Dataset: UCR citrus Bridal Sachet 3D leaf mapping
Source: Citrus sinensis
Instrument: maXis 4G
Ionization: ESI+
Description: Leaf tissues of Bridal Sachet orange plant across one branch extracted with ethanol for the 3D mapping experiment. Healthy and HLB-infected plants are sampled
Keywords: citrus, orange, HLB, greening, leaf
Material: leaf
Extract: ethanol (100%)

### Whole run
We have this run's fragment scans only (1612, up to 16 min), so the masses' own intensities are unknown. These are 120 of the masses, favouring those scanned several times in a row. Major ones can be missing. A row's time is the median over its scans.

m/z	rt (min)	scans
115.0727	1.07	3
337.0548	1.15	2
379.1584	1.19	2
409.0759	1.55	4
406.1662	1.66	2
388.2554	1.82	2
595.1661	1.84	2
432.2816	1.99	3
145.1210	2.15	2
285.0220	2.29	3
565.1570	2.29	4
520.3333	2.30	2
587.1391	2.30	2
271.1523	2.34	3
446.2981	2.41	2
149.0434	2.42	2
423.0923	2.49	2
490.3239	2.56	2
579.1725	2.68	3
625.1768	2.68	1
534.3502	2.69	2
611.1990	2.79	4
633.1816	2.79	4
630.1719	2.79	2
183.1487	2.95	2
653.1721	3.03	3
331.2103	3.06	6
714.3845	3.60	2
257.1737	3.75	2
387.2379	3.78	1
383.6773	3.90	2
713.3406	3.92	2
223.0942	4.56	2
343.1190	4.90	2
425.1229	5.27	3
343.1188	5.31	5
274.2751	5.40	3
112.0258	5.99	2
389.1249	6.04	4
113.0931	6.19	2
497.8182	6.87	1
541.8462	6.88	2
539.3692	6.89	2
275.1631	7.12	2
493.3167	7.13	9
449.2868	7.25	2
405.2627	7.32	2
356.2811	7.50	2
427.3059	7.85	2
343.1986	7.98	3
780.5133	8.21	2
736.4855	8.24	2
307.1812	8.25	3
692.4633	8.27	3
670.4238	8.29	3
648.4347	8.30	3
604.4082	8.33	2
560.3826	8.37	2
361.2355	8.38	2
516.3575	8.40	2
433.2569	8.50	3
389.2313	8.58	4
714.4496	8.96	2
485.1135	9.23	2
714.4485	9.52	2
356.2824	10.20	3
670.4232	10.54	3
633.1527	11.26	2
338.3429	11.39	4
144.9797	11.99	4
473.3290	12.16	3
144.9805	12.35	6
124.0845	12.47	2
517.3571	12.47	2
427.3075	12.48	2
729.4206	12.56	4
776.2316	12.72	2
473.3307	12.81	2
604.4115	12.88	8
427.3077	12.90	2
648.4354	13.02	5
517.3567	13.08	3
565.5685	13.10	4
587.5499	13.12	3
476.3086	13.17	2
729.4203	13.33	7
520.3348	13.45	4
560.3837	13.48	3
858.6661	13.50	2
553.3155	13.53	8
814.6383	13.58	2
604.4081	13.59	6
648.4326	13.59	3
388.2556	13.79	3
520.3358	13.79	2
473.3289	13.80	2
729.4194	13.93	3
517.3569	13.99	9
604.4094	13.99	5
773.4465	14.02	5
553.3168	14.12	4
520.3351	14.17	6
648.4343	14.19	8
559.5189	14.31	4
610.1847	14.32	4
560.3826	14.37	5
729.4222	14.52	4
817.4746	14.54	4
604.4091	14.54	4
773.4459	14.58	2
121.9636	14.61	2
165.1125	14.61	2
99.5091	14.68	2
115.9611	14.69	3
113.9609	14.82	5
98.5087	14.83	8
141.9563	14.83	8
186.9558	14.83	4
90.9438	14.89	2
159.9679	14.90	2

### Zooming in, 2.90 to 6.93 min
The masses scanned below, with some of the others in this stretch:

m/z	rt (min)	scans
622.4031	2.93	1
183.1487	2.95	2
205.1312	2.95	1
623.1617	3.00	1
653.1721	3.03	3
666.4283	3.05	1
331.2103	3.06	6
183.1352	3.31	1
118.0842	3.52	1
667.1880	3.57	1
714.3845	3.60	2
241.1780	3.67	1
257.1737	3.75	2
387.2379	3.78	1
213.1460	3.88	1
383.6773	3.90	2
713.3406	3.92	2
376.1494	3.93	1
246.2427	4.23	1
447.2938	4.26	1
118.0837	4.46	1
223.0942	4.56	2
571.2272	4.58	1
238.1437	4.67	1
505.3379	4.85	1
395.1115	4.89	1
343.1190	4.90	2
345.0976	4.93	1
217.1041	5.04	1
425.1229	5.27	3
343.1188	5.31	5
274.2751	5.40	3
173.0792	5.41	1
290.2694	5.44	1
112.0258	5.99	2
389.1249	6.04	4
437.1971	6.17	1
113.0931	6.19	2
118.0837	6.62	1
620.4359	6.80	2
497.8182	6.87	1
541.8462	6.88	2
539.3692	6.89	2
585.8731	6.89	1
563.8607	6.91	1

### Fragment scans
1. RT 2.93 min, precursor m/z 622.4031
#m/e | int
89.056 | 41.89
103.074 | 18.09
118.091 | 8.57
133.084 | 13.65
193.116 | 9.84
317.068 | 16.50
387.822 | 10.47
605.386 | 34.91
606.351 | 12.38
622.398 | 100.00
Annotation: Best ion formula, uncertain: C27H60NO14+. A better scan would help confirm this.

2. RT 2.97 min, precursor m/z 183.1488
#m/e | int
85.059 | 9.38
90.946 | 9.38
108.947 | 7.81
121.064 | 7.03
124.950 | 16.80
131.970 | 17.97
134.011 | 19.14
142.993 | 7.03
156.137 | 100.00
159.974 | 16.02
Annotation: Ion C10H19N2O+, likely [M+H]+ of C10H18N2O; structure open. A better scan would help confirm this.
Assigned peaks:
  156.137 C9H18NO+ (HCN lost)

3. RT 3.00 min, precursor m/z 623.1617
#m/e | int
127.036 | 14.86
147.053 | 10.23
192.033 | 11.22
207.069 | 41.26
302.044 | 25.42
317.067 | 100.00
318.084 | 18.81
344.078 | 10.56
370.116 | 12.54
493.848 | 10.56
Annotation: Ion formula C28H31O16+; adduct and structure open. A better scan would help confirm this.

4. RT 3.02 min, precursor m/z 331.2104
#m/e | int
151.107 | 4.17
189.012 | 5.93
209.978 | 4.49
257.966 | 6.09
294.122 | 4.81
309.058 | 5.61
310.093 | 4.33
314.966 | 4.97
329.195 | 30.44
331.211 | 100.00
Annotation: Ion formula C15H32NaO6+; adduct and structure open. Another ion of the same compound would help confirm this.

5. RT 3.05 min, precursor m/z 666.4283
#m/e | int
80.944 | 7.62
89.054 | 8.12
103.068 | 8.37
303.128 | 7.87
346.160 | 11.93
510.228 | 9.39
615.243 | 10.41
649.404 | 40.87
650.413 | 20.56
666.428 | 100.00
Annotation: Best ion formula, uncertain: C29H64NO15+. A better scan would help confirm this.

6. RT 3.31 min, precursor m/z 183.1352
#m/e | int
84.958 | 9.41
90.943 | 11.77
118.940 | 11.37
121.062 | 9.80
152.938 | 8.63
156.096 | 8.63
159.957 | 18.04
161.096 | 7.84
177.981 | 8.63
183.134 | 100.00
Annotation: Best ion formula, uncertain: C9H20NaO2+. Another ion of the same compound would help confirm this.

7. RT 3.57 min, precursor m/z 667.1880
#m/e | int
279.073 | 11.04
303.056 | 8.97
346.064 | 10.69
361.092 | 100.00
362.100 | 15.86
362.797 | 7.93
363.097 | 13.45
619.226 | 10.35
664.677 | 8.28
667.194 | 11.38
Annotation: Best ion formula, uncertain: C30H35O17+. A better scan would help confirm this.
Assigned peaks:
  361.092 C18H17O8+
  303.056 C8H15O12+
  279.073 C10H15O9+

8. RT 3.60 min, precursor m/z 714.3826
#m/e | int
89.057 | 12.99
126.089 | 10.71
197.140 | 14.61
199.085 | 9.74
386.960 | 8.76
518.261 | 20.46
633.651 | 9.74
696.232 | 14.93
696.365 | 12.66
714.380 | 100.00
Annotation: Best ion formula, uncertain: C35H52N7O9+. A better scan would help confirm this.
Assigned peaks:
  714.380 precursor
  696.365 C35H50N7O8+ (H2O lost)
  199.085 C12H11N2O+
  197.140 C9H17N4O+

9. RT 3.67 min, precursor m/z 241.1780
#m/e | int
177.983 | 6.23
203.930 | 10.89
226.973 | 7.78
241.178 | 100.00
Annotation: Ion formula C12H26NaO3+; adduct and structure open. Another ion of the same compound would help confirm this.

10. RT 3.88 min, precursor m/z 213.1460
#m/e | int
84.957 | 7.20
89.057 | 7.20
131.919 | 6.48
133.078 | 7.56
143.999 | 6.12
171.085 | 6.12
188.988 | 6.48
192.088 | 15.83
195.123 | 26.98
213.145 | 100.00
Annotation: Ion formula C10H22NaO3+; adduct and structure open. Another ion of the same compound would help confirm this.

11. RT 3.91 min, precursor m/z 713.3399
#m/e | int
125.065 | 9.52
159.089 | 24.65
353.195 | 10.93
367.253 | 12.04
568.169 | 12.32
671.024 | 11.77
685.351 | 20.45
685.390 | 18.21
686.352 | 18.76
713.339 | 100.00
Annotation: Ion C37H45N8O7+, likely [M+H]+ of C37H44N8O7; structure open. A better scan would help confirm this.
Ranked candidates for C37H44N8O7 [M+H]+:
  CC1NC(=O)CNC(=O)CNC(=O)C(Cc2ccccc2)NC(=O)C(Cc2c[nH]c3ccccc23)NC(=O)C2CCCN2C(=O)C2CCCN2C1=O (in silico), p=0.19
  none of these, p=0.81

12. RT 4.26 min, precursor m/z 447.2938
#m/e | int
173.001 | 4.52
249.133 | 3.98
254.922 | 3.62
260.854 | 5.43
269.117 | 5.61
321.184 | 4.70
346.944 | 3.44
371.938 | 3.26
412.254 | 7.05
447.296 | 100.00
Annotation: Best ion formula, uncertain: C21H44NaO8+. Another ion of the same compound would help confirm this.

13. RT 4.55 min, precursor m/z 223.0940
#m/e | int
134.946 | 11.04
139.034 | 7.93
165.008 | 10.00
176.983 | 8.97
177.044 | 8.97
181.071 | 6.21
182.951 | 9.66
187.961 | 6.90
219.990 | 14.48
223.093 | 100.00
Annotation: Ion formula C10H16NaO4+; adduct and structure open. Another ion of the same compound would help confirm this.

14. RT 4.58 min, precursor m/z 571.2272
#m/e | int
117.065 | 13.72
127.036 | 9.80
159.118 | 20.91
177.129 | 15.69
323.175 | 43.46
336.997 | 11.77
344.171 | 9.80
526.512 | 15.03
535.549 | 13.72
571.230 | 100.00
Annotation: Low-mass fragments fit 117.065 C4H9N2O2+.

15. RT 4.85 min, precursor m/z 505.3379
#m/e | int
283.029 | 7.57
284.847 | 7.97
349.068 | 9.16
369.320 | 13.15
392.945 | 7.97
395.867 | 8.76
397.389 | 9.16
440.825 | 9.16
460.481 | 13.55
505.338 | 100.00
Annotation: Best ion formula, uncertain: C24H50NaO9+. Another ion of the same compound would help confirm this.

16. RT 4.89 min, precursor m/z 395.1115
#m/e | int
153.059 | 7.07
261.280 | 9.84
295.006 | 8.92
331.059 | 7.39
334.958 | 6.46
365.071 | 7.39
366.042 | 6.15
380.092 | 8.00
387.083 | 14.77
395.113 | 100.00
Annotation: Ion formula C20H20NaO7+; adduct and structure open. A better scan would help confirm this.

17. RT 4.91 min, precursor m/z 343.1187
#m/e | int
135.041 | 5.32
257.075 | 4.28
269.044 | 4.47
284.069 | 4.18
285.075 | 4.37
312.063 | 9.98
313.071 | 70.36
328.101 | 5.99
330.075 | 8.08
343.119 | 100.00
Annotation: Ion C19H19O6+, likely [M+H]+ of C19H18O6; structure open.
Assigned peaks:
  343.119 precursor
  313.071 C17H13O6+ (C2H6 lost)
  285.075 C16H13O5+ (C3H6O lost)
  269.044 C15H9O5+ (C4H10O lost)

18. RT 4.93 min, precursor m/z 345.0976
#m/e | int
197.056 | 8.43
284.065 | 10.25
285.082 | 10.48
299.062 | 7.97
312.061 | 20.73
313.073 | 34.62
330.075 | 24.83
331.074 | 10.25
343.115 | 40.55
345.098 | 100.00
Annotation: Best ion formula, uncertain: C18H17O7+.

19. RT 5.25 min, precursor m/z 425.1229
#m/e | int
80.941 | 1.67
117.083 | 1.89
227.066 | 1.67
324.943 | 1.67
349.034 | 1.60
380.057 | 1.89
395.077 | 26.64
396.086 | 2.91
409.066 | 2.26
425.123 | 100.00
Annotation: Ion formula C21H22NaO8+; adduct and structure open. A better scan would help confirm this.

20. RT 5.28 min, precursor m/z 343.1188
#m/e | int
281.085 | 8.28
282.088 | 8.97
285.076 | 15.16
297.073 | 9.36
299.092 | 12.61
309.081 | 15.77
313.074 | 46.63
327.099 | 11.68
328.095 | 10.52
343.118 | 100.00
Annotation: Ion formula C19H19O6+; adduct and structure open.

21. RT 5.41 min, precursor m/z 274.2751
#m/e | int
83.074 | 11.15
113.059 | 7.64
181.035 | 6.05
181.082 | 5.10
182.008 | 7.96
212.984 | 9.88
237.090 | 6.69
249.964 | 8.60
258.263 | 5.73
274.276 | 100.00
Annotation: Best ion formula, uncertain: C16H36NO2+. A better scan would help confirm this.

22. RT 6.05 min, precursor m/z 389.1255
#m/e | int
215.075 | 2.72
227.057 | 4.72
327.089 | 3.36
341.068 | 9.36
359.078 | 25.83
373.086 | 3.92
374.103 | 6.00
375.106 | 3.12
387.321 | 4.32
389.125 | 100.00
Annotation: Ion C20H21O8+, likely [M+H]+ of C20H20O8; structure open.

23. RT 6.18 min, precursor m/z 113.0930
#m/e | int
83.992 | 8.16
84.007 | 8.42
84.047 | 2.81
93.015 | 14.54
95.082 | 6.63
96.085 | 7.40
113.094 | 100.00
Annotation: Precursor loses H2O to 95.082.

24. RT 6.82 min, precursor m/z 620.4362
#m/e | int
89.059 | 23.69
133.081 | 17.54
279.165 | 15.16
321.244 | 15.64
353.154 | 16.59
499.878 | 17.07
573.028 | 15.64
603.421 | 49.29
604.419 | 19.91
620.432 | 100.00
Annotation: Ion formula C32H62NO10+; adduct and structure open. A better scan would help confirm this. Some main peaks are unassigned, so the spectrum may be mixed.

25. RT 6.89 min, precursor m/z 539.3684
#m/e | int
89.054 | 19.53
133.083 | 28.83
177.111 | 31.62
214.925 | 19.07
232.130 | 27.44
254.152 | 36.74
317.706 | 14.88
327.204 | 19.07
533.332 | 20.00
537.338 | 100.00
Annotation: Unassigned.

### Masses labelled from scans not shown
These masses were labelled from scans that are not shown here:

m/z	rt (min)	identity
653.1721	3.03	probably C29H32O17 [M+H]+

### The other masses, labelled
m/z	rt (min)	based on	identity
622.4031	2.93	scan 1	tentatively C27H60NO14+, in a PEG-type series, so probably a contaminant
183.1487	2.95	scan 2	probably C10H18N2O [M+H]+
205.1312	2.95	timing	probably [M+Na]+ of the molecule that gives 183.1487 (C10H18N2O)
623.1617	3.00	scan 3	probably C28H31O16+
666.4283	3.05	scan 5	tentatively C29H64NO15+, in a PEG-type series, so probably a contaminant
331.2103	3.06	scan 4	probably C15H32NaO6+
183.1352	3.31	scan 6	tentatively C9H20NaO2+
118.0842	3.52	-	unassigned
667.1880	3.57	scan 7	tentatively C30H35O17+
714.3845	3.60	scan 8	tentatively C35H52N7O9+
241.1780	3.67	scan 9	probably C12H26NaO3+
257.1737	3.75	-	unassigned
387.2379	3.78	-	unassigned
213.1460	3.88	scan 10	probably C10H22NaO3+
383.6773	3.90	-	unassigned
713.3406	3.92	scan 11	probably C37H44N8O7 [M+H]+
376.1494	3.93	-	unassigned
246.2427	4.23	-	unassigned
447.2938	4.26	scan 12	tentatively C21H44NaO8+
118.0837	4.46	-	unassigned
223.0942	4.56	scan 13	probably C10H16NaO4+
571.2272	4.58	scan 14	unassigned
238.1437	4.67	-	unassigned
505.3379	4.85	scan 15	tentatively C24H50NaO9+
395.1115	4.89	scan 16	probably C20H20NaO7+
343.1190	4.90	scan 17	probably C19H18O6 [M+H]+
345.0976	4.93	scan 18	tentatively C18H17O7+
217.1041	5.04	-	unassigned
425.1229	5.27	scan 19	probably C21H22NaO8+
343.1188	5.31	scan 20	probably C19H19O6+
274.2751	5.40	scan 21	tentatively C16H36NO2+
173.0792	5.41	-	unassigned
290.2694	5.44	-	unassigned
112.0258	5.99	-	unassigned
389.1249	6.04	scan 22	probably C20H20O8 [M+H]+
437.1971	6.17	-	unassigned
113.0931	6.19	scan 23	unassigned
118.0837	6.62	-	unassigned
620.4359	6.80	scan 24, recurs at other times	probably C32H62NO10+ (the spectrum may be mixed) (perhaps background, or a peak's tail)
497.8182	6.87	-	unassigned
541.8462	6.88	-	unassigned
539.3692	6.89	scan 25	unassigned
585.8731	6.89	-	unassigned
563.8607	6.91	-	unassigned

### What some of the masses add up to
- At 2.95 min, 2 masses probably come from one molecule, C10H18N2O: 183.1487 [M+H]+ and 205.1312 [M+Na]+.